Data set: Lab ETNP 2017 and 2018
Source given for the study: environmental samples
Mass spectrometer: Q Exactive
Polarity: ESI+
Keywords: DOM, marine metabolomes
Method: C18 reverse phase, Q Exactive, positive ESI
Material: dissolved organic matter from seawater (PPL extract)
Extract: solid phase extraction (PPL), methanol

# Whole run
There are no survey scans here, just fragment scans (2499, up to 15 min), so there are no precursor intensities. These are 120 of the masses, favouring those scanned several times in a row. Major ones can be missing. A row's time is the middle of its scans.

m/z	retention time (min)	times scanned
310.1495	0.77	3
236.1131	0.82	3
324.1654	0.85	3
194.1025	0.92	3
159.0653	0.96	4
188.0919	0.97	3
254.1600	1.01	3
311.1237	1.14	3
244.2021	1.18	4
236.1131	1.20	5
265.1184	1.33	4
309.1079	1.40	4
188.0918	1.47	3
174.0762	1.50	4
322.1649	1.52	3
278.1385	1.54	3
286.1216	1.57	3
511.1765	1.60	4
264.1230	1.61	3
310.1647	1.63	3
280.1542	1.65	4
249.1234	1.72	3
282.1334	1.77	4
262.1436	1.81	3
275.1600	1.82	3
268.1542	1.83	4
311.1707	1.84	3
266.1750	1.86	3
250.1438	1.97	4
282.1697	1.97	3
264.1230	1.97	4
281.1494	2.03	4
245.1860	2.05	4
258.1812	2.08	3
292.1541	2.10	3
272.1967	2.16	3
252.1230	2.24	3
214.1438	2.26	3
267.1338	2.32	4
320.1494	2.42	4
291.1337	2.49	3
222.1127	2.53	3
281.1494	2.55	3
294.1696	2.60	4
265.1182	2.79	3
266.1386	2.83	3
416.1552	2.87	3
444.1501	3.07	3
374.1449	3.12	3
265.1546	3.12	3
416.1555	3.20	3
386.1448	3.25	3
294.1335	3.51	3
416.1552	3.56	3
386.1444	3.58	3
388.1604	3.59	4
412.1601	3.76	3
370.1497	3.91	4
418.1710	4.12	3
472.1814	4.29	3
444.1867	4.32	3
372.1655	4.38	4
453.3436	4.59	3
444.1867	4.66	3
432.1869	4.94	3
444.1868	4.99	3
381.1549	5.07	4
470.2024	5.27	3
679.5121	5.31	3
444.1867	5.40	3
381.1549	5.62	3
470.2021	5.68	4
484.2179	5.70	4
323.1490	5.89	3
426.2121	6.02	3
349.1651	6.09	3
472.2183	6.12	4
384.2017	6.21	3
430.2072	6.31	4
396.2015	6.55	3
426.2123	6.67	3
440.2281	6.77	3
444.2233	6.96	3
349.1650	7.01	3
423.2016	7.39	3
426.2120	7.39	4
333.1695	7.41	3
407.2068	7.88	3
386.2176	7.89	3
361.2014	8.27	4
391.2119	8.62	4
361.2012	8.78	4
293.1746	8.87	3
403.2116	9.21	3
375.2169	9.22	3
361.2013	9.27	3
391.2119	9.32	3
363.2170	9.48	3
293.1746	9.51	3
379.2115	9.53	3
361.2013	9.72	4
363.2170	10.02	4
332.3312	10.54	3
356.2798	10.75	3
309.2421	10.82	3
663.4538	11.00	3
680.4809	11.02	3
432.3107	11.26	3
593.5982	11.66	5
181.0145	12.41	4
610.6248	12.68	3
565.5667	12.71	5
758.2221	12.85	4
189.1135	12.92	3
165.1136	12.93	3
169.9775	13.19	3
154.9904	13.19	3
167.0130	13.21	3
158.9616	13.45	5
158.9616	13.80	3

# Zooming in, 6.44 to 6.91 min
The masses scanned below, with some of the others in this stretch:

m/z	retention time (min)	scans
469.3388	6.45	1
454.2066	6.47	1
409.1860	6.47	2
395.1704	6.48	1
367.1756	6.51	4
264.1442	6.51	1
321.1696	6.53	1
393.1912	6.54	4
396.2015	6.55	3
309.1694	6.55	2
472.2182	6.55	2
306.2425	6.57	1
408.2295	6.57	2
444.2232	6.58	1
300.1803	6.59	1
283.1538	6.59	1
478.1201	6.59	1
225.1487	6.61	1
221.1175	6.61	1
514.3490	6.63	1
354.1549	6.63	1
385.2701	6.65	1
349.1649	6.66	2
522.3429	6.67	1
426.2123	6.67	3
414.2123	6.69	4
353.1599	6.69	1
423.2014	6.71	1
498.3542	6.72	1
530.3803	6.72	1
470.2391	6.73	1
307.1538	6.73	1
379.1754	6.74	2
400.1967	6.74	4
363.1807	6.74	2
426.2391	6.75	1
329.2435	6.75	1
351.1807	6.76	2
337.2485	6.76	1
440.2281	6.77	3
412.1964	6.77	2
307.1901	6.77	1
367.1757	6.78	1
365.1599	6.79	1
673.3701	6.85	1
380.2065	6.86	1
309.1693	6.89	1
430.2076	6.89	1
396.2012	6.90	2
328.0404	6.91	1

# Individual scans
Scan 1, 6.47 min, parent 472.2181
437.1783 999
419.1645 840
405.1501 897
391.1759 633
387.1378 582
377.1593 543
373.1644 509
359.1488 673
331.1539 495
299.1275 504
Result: Likely formula C22H30O10 ([M+NH4]+, ion C22H34NO10+).
Peak assignments:
331.1539 C19H23O5+
359.1488 C20H23O6+
373.1644 C21H25O6+
377.1593 C20H25O7+
391.1759 C21H27O7+

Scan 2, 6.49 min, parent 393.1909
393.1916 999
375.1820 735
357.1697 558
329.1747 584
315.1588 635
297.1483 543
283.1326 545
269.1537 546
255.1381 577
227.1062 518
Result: Likely formula C21H28O7 ([M+H]+, ion C21H29O7+).
Peak assignments:
227.1062 C15H15O2+
255.1381 C17H19O2+
269.1537 C18H21O2+
283.1326 C18H19O3+
297.1483 C19H21O3+
315.1588 C19H23O4+ (loss of C2H6O3)
329.1747 C20H25O4+ (loss of CH2O2 + H2O)
357.1697 C21H25O5+ (loss of 2 H2O)
393.1916 precursor

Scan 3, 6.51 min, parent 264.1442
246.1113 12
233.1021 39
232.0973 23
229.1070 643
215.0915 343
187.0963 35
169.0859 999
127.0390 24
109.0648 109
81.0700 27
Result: The ion is C11H22NO6+.
Peak assignments:
109.0648 C7H9O+
169.0859 C9H13O3+
215.0915 C10H15O5+
229.1070 C11H17O5+ (loss of H2O + NH3)

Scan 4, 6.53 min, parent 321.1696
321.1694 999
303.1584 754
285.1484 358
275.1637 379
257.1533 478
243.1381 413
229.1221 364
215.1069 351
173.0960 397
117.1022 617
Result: Likely formula C18H24O5 ([M+H]+, ion C18H25O5+).
Peak assignments:
173.0960 C12H13O+
215.1069 C14H15O2+
229.1221 C15H17O2+ (loss of C3H8O3)
243.1381 C16H19O2+ (loss of C2H6O3)
257.1533 C17H21O2+ (loss of CH2O2 + H2O)
275.1637 C17H23O3+ (loss of CH2O2)
285.1484 C18H21O3+ (loss of 2 H2O)
303.1584 C18H23O4+ (loss of H2O)
321.1694 precursor

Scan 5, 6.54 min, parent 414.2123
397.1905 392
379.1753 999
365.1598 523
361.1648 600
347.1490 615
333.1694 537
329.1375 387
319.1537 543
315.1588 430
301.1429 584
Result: Likely formula C20H28O8 ([M+NH4]+, ion C20H32NO8+).
Peak assignments:
301.1429 C18H21O4+
315.1588 C19H23O4+
319.1537 C18H23O5+
329.1375 C19H21O5+
333.1694 C19H25O5+
347.1490 C19H23O6+
361.1648 C20H25O6+ (loss of 2 H2O + NH3)
365.1598 C19H25O7+
379.1753 C20H27O7+ (loss of H2O + NH3)

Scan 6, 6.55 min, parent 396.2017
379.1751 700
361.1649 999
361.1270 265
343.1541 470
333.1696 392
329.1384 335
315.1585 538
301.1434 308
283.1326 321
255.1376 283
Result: Likely formula C20H26O7 ([M+NH4]+, ion C20H30NO7+).
Peak assignments:
255.1376 C17H19O2+
283.1326 C18H19O3+
301.1434 C18H21O4+
315.1585 C19H23O4+
329.1384 C19H21O5+
333.1696 C19H25O5+ (loss of CH5NO2)
343.1541 C20H23O5+ (loss of 2 H2O + NH3)
361.1649 C20H25O6+ (loss of H2O + NH3)
379.1751 C20H27O7+ (loss of NH3)

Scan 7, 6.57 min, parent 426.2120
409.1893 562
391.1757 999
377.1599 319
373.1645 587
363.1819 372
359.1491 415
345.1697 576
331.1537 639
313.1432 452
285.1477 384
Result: Likely formula C21H28O8 ([M+NH4]+, ion C21H32NO8+).
Peak assignments:
285.1477 C18H21O3+
313.1432 C19H21O4+
331.1537 C19H23O5+
345.1697 C20H25O5+
359.1491 C20H23O6+
373.1645 C21H25O6+ (loss of 2 H2O + NH3)
377.1599 C20H25O7+
391.1757 C21H27O7+ (loss of H2O + NH3)

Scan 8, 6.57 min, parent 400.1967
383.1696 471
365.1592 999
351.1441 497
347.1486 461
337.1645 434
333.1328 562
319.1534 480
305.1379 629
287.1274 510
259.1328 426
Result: Likely formula C19H26O8 ([M+NH4]+, ion C19H30NO8+).
Peak assignments:
259.1328 C16H19O3+
287.1274 C17H19O4+
305.1379 C17H21O5+
319.1534 C18H23O5+
333.1328 C18H21O6+
337.1645 C18H25O6+ (loss of CH5NO2)
347.1486 C19H23O6+ (loss of 2 H2O + NH3)
351.1441 C18H23O7+
365.1592 C19H25O7+ (loss of H2O + NH3)
383.1696 C19H27O8+ (loss of NH3)

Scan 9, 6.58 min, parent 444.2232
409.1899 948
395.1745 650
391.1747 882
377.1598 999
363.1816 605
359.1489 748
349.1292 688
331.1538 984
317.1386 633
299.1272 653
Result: The ion is C21H34NO9+.
Peak assignments:
299.1272 C18H19O4+
317.1386 C18H21O5+
331.1538 C19H23O5+
349.1292 C18H21O7+
359.1489 C20H23O6+
363.1816 C20H27O6+
377.1598 C20H25O7+
391.1747 C21H27O7+ (loss of 2 H2O + NH3)

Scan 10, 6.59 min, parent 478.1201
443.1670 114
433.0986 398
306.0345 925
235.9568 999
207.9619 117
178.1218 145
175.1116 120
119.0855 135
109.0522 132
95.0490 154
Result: Precursor loses CH3NO to 433.0986. Fragments with one fitting formula: 119.0855 C9H11+, 95.0490 C6H7O+. No formula scored well. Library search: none.

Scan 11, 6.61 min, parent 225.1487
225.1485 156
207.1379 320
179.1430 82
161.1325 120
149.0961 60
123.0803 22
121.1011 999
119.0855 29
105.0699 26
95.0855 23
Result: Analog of 2-Methyl-3-methoxy-4-phenylbutyric acid (COC(Cc1ccccc1)C(C)C(=O)O); mass difference +16.0313, +CH4. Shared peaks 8, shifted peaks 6. So [M+H]+ of C13H20O3. The scaffold is a hypothesis.
Peak assignments:
95.0855 C7H11+
105.0699 C8H9+
119.0855 C9H11+
121.1011 C9H13+
123.0803 C8H11O+
149.0961 C10H13O+ (loss of C3H8O2)
161.1325 C12H17+ (loss of CH2O2 + H2O)
179.1430 C12H19O+ (loss of CH2O2)
207.1379 C13H19O2+ (loss of H2O)
225.1485 precursor

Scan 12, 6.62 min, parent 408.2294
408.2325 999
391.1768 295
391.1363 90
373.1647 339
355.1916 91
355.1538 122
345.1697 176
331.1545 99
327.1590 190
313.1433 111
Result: No formula scored well. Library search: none.

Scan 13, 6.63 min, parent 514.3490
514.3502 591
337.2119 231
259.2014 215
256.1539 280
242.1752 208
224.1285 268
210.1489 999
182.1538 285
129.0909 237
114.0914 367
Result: Likely formula C26H47N3O7 ([M+H]+, ion C26H48N3O7+). Class: Fatty Acyls.
Candidates for C26H47N3O7 [M+H]+, with the chance of each:
COC(=O)CCCCCNC(=O)CCCCCNC(=O)CCCCCNC(=O)CCCCC(=O)OC: 0.46
not listed: 0.54
Peak assignments:
114.0914 C6H12NO+
129.0909 C7H13O2+
182.1538 C11H20NO+
210.1489 C12H20NO2+
224.1285 C12H18NO3+
242.1752 C13H24NO3+
256.1539 C13H22NO4+
259.2014 C13H27N2O3+
337.2119 C18H29N2O4+
514.3502 precursor

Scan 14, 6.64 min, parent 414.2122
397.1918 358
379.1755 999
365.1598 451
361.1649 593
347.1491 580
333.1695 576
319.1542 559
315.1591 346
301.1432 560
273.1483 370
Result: Likely formula C20H28O8 ([M+NH4]+, ion C20H32NO8+).
Peak assignments:
273.1483 C17H21O3+
301.1432 C18H21O4+
315.1591 C19H23O4+
319.1542 C18H23O5+
333.1695 C19H25O5+
347.1491 C19H23O6+
361.1649 C20H25O6+ (loss of 2 H2O + NH3)
365.1598 C19H25O7+
379.1755 C20H27O7+ (loss of H2O + NH3)

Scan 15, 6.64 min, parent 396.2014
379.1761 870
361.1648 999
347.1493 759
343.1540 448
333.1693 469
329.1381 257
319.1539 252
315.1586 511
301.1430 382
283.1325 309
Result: Likely formula C20H26O7 ([M+NH4]+, ion C20H30NO7+).
Peak assignments:
283.1325 C18H19O3+
301.1430 C18H21O4+
315.1586 C19H23O4+
319.1539 C18H23O5+ (loss of C2H7NO2)
329.1381 C19H21O5+
333.1693 C19H25O5+ (loss of CH5NO2)
343.1540 C20H23O5+ (loss of 2 H2O + NH3)
347.1493 C19H23O6+
361.1648 C20H25O6+ (loss of H2O + NH3)
379.1761 C20H27O7+ (loss of NH3)

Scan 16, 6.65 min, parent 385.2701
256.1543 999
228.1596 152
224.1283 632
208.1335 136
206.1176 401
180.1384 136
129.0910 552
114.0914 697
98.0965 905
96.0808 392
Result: The ion is C20H37N2O5+.
Peak assignments:
96.0808 C6H10N+
98.0965 C6H12N+
114.0914 C6H12NO+
129.0910 C7H13O2+
180.1384 C11H18NO+
206.1176 C12H16NO2+
208.1335 C12H18NO2+
224.1283 C12H18NO3+
228.1596 C12H22NO3+
256.1543 C13H22NO4+

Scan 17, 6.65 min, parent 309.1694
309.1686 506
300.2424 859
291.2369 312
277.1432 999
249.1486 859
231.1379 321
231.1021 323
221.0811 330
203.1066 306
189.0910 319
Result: The ion is C17H25O5+.
Peak assignments:
189.0910 C12H13O2+
203.1066 C13H15O2+
221.0811 C12H13O4+ (loss of C5H12O)
231.1021 C14H15O3+
231.1379 C15H19O2+ (loss of C2H6O3)
249.1486 C15H21O3+ (loss of C2H4O2)
277.1432 C16H21O4+ (loss of CH4O)
309.1686 precursor

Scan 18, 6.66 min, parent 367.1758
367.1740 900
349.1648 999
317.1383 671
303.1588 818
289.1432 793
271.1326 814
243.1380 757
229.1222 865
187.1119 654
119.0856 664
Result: The ion is C19H27O7+.
Peak assignments:
119.0856 C9H11+
187.1119 C13H15O+
229.1222 C15H17O2+
243.1380 C16H19O2+
271.1326 C17H19O3+
289.1432 C17H21O4+ (loss of C2H6O3)
303.1588 C18H23O4+ (loss of CH2O2 + H2O)
317.1383 C18H21O5+
349.1648 C19H25O6+ (loss of H2O)
367.1740 precursor

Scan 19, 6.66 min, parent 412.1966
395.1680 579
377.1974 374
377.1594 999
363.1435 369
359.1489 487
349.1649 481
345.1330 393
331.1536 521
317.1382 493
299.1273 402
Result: Likely formula C20H26O8 ([M+NH4]+, ion C20H30NO8+).
Peak assignments:
299.1273 C18H19O4+
317.1382 C18H21O5+
331.1536 C19H23O5+
345.1330 C19H21O6+
349.1649 C19H25O6+ (loss of CH5NO2)
359.1489 C20H23O6+ (loss of 2 H2O + NH3)
363.1435 C19H23O7+
377.1594 C20H25O7+ (loss of H2O + NH3)

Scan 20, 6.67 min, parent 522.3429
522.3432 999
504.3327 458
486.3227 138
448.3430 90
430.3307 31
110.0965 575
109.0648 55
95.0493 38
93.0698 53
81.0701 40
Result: The ion is C29H48NO7+.
Peak assignments:
81.0701 C6H9+
93.0698 C7H9+
95.0493 C6H7O+
109.0648 C7H9O+
110.0965 C7H12N+
430.3307 C27H44NO3+ (loss of C2H4O4)
448.3430 C27H46NO4+ (loss of C2H2O3)
486.3227 C29H44NO5+ (loss of 2 H2O)
504.3327 C29H46NO6+ (loss of H2O)
522.3432 precursor

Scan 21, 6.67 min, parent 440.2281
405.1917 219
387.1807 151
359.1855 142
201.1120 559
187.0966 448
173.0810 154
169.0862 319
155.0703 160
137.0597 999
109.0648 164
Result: Likely formula C22H30O8 ([M+NH4]+, ion C22H34NO8+).
Peak assignments:
109.0648 C7H9O+
137.0597 C8H9O2+
155.0703 C8H11O3+
169.0862 C9H13O3+
173.0810 C8H13O4+
187.0966 C9H15O4+
201.1120 C10H17O4+
359.1855 C21H27O5+
387.1807 C22H27O6+ (loss of 2 H2O + NH3)
405.1917 C22H29O7+ (loss of H2O + NH3)

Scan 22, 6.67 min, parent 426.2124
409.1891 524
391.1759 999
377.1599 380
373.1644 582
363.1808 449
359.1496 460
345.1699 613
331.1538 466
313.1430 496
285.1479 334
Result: Likely formula C21H28O8 ([M+NH4]+, ion C21H32NO8+).
Peak assignments:
285.1479 C18H21O3+
313.1430 C19H21O4+
331.1538 C19H23O5+
345.1699 C20H25O5+
359.1496 C20H23O6+
363.1808 C20H27O6+ (loss of CH5NO2)
373.1644 C21H25O6+ (loss of 2 H2O + NH3)
377.1599 C20H25O7+
391.1759 C21H27O7+ (loss of H2O + NH3)

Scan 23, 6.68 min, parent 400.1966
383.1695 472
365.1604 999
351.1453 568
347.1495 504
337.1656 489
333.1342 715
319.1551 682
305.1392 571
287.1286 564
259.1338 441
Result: The ion is C19H30NO8+.
Peak assignments:
259.1338 C16H19O3+
287.1286 C17H19O4+
305.1392 C17H21O5+
319.1551 C18H23O5+
333.1342 C18H21O6+
337.1656 C18H25O6+ (loss of CH5NO2)
347.1495 C19H23O6+ (loss of 2 H2O + NH3)
351.1453 C18H23O7+
365.1604 C19H25O7+ (loss of H2O + NH3)
383.1695 C19H27O8+ (loss of NH3)

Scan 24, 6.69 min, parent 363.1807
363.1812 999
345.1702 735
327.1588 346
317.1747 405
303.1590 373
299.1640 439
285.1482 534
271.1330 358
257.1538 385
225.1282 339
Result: The ion is C20H27O6+.
Peak assignments:
225.1282 C16H17O+
257.1538 C17H21O2+
271.1330 C17H19O3+ (loss of C3H8O3)
285.1482 C18H21O3+ (loss of C2H6O3)
299.1640 C19H23O3+ (loss of CH2O2 + H2O)
303.1590 C18H23O4+ (loss of C2H4O2)
317.1747 C19H25O4+ (loss of CH2O2)
327.1588 C20H23O4+ (loss of 2 H2O)
345.1702 C20H25O5+ (loss of H2O)
363.1812 precursor

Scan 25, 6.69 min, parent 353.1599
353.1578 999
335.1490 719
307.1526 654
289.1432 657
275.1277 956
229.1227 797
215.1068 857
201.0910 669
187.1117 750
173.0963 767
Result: Likely formula C18H24O7 ([M+H]+, ion C18H25O7+).
Peak assignments:
173.0963 C12H13O+
187.1117 C13H15O+
201.0910 C13H13O2+
215.1068 C14H15O2+
229.1227 C15H17O2+
275.1277 C16H19O4+ (loss of C2H6O3)
289.1432 C17H21O4+ (loss of CH2O2 + H2O)
335.1490 C18H23O6+ (loss of H2O)
353.1578 precursor

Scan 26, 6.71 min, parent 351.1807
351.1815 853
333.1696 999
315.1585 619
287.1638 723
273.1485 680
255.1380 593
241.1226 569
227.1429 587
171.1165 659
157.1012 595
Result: The ion is C19H27O6+.
Peak assignments:
157.1012 C12H13+
171.1165 C13H15+
227.1429 C16H19O+
241.1226 C16H17O2+
255.1380 C17H19O2+
273.1485 C17H21O3+ (loss of C2H6O3)
287.1638 C18H23O3+ (loss of CH2O2 + H2O)
315.1585 C19H23O4+ (loss of 2 H2O)
333.1696 C19H25O5+ (loss of H2O)
351.1815 precursor

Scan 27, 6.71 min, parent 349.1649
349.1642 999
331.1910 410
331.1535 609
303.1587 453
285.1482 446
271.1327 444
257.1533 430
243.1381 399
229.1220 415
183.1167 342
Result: The ion is C19H25O6+.
Peak assignments:
183.1167 C14H15+
229.1220 C15H17O2+
243.1381 C16H19O2+
257.1533 C17H21O2+ (loss of C2H4O4)
271.1327 C17H19O3+ (loss of C2H6O3)
285.1482 C18H21O3+ (loss of CH2O2 + H2O)
303.1587 C18H23O4+ (loss of CH2O2)
331.1535 C19H23O5+ (loss of H2O)
349.1642 precursor

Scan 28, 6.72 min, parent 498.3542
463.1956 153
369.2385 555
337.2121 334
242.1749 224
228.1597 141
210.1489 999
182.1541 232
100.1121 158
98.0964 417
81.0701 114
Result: Likely formula C26H47N3O6 ([M+H]+, ion C26H48N3O6+).
Peak assignments:
81.0701 C6H9+
98.0964 C6H12N+
100.1121 C6H14N+
182.1541 C11H20NO+
210.1489 C12H20NO2+
228.1597 C12H22NO3+
242.1749 C13H24NO3+
337.2121 C18H29N2O4+
369.2385 C19H33N2O5+

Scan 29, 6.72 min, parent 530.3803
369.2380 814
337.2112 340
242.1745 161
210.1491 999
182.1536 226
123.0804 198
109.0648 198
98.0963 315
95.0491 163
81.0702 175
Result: Formula candidates: C27H52N3O7+ 0.54. If C27H52N3O7+: assigned product ions: 369.2380 C19H33N2O5+, 242.1745 C13H24NO3+, 210.1491 C12H20NO2+, 182.1536 C11H20NO+, 123.0804 C8H11O+, 109.0648 C7H9O+, 98.0963 C6H12N+, 95.0491 C6H7O+, 81.0702 C6H9+. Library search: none.

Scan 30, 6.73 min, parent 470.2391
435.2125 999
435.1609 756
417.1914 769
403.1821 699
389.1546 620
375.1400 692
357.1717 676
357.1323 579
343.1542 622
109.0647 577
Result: The ion is C23H36NO9+.
Peak assignments:
109.0647 C7H9O+
343.1542 C20H23O5+
357.1323 C20H21O6+
403.1821 C18H29NO9+•
417.1914 C23H29O7+ (loss of 2 H2O + NH3)

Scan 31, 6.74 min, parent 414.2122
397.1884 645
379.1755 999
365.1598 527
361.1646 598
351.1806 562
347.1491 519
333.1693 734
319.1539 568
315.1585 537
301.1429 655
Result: Likely formula C20H28O8 ([M+NH4]+, ion C20H32NO8+).
Peak assignments:
301.1429 C18H21O4+
315.1585 C19H23O4+
319.1539 C18H23O5+
333.1693 C19H25O5+
347.1491 C19H23O6+
351.1806 C19H27O6+ (loss of CH5NO2)
361.1646 C20H25O6+ (loss of 2 H2O + NH3)
365.1598 C19H25O7+
379.1755 C20H27O7+ (loss of H2O + NH3)

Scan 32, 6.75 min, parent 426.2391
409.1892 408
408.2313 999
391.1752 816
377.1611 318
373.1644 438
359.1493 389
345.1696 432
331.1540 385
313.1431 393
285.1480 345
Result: No formula scored well. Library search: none.

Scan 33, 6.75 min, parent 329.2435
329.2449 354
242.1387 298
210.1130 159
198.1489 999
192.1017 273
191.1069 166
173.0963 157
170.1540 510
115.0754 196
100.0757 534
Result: Fragments with one fitting formula: 170.1540 C10H20NO+, 115.0754 C6H11O2+, 100.0757 C5H10NO+. Formula candidates: C17H33N2O4+ 0.29. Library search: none.

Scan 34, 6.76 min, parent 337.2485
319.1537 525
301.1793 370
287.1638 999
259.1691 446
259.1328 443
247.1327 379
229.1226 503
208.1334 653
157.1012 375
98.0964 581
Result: Fragments with one fitting formula: 157.1012 C12H13+, 98.0964 C6H12N+. No formula scored well. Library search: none.

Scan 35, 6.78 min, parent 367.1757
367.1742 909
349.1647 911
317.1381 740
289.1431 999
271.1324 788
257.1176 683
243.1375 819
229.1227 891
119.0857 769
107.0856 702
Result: The ion is C19H27O7+.
Peak assignments:
107.0856 C8H11+
119.0857 C9H11+
229.1227 C15H17O2+
243.1375 C16H19O2+
257.1176 C16H17O3+
271.1324 C17H19O3+
289.1431 C17H21O4+ (loss of C2H6O3)
317.1381 C18H21O5+
349.1647 C19H25O6+ (loss of H2O)
367.1742 precursor

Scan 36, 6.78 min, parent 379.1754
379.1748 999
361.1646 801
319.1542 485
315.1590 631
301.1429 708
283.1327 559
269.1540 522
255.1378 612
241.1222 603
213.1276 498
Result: The ion is C20H27O7+.
Peak assignments:
213.1276 C15H17O+
241.1222 C16H17O2+
255.1378 C17H19O2+
269.1540 C18H21O2+
283.1327 C18H19O3+
301.1429 C18H21O4+ (loss of C2H6O3)
315.1590 C19H23O4+ (loss of CH2O2 + H2O)
319.1542 C18H23O5+ (loss of C2H4O2)
361.1646 C20H25O6+ (loss of H2O)
379.1748 precursor

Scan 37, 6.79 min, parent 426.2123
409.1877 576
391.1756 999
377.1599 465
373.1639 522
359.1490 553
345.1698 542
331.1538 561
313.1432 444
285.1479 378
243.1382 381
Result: Likely formula C21H28O8 ([M+NH4]+, ion C21H32NO8+).
Peak assignments:
243.1382 C16H19O2+
285.1479 C18H21O3+
313.1432 C19H21O4+
331.1538 C19H23O5+
345.1698 C20H25O5+
359.1490 C20H23O6+
373.1639 C21H25O6+ (loss of 2 H2O + NH3)
377.1599 C20H25O7+
391.1756 C21H27O7+ (loss of H2O + NH3)

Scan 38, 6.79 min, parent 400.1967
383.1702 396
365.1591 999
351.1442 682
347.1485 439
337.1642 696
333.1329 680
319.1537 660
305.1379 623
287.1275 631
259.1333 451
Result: Likely formula C19H26O8 ([M+NH4]+, ion C19H30NO8+).
Peak assignments:
259.1333 C16H19O3+
287.1275 C17H19O4+
305.1379 C17H21O5+
319.1537 C18H23O5+
333.1329 C18H21O6+
337.1642 C18H25O6+ (loss of CH5NO2)
347.1485 C19H23O6+ (loss of 2 H2O + NH3)
351.1442 C18H23O7+
365.1591 C19H25O7+ (loss of H2O + NH3)
383.1702 C19H27O8+ (loss of NH3)

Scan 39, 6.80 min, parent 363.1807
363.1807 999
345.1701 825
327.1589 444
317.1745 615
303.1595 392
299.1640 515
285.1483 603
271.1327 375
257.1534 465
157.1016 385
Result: The ion is C20H27O6+.
Peak assignments:
157.1016 C12H13+
257.1534 C17H21O2+
271.1327 C17H19O3+ (loss of C3H8O3)
285.1483 C18H21O3+ (loss of C2H6O3)
299.1640 C19H23O3+ (loss of CH2O2 + H2O)
303.1595 C18H23O4+ (loss of C2H4O2)
317.1745 C19H25O4+ (loss of CH2O2)
327.1589 C20H23O4+ (loss of 2 H2O)
345.1701 C20H25O5+ (loss of H2O)
363.1807 precursor

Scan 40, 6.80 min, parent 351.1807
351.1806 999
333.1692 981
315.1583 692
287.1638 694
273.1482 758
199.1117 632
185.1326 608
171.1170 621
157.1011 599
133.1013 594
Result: The ion is C19H27O6+.
Peak assignments:
157.1011 C12H13+
171.1170 C13H15+
185.1326 C14H17+
199.1117 C14H15O+
273.1482 C17H21O3+ (loss of C2H6O3)
287.1638 C18H23O3+ (loss of CH2O2 + H2O)
315.1583 C19H23O4+ (loss of 2 H2O)
333.1692 C19H25O5+ (loss of H2O)
351.1806 precursor

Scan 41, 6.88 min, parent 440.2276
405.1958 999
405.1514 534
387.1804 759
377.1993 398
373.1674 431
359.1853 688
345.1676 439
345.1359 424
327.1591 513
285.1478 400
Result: Likely formula C22H30O8 ([M+NH4]+, ion C22H34NO8+). This scan alone may not settle the call.
Peak assignments:
327.1591 C20H23O4+
359.1853 C21H27O5+
387.1804 C22H27O6+ (loss of 2 H2O + NH3)

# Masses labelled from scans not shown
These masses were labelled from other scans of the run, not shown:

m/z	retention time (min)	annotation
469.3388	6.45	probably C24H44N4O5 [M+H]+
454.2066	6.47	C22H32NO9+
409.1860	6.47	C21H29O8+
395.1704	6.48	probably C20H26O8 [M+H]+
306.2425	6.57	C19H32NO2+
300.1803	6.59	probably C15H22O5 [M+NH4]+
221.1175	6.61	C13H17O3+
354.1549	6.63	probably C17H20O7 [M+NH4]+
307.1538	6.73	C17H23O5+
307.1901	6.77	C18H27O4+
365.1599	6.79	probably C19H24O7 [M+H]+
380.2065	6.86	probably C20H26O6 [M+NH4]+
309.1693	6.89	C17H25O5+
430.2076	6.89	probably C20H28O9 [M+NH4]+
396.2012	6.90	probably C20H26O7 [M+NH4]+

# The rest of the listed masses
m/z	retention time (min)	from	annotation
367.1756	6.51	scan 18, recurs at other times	C19H27O7+ (perhaps background, or a peak's tail)
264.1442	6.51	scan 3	C11H22NO6+
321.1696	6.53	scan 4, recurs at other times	probably C18H24O5 [M+H]+ (perhaps background, or a peak's tail)
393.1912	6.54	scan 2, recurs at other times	probably C21H28O7 [M+H]+ (perhaps background, or a peak's tail)
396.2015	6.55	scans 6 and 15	probably C20H26O7 [M+NH4]+
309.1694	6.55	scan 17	C17H25O5+
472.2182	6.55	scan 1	probably C22H30O10 [M+NH4]+
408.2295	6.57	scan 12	unassigned
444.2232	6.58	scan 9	C21H34NO9+
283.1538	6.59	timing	probably [M+H]+ of the molecule that gives 300.1803 (C15H22O5)
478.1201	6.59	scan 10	unassigned
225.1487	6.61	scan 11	probably C13H20O3 [M+H]+
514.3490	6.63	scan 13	probably C26H47N3O7 [M+H]+
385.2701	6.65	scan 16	C20H37N2O5+
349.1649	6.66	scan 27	C19H25O6+
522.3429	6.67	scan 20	C29H48NO7+
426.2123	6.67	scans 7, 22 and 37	probably C21H28O8 [M+NH4]+
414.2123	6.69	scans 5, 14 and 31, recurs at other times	probably C20H28O8 [M+NH4]+ (perhaps background, or a peak's tail)
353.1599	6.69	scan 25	probably C18H24O7 [M+H]+
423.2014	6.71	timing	probably [M+H]+ of the molecule that gives 440.2281 (C22H30O8)
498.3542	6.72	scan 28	probably C26H47N3O6 [M+H]+
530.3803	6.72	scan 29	unassigned
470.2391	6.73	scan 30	C23H36NO9+
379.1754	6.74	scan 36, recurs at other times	C20H27O7+ (perhaps background, or a peak's tail)
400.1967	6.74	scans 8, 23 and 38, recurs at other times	probably C19H26O8 [M+NH4]+ (perhaps background, or a peak's tail)
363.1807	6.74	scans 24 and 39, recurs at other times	C20H27O6+ (perhaps background, or a peak's tail)
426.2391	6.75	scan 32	unassigned
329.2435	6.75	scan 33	unassigned
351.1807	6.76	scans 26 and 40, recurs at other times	C19H27O6+ (perhaps background, or a peak's tail)
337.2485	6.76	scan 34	unassigned
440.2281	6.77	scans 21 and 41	probably C22H30O8 [M+NH4]+
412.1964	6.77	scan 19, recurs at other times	probably C20H26O8 [M+NH4]+ (perhaps background, or a peak's tail)
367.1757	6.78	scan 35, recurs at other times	C19H27O7+ (perhaps background, or a peak's tail)
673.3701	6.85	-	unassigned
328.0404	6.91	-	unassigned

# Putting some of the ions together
- At 6.59 min, 2 masses probably come from one molecule, C15H22O5: 300.1803 [M+NH4]+ and 283.1538 [M+H]+.
- At 6.77 min, 2 masses probably come from one molecule, C22H30O8: 440.2281 [M+NH4]+ and 423.2014 [M+H]+.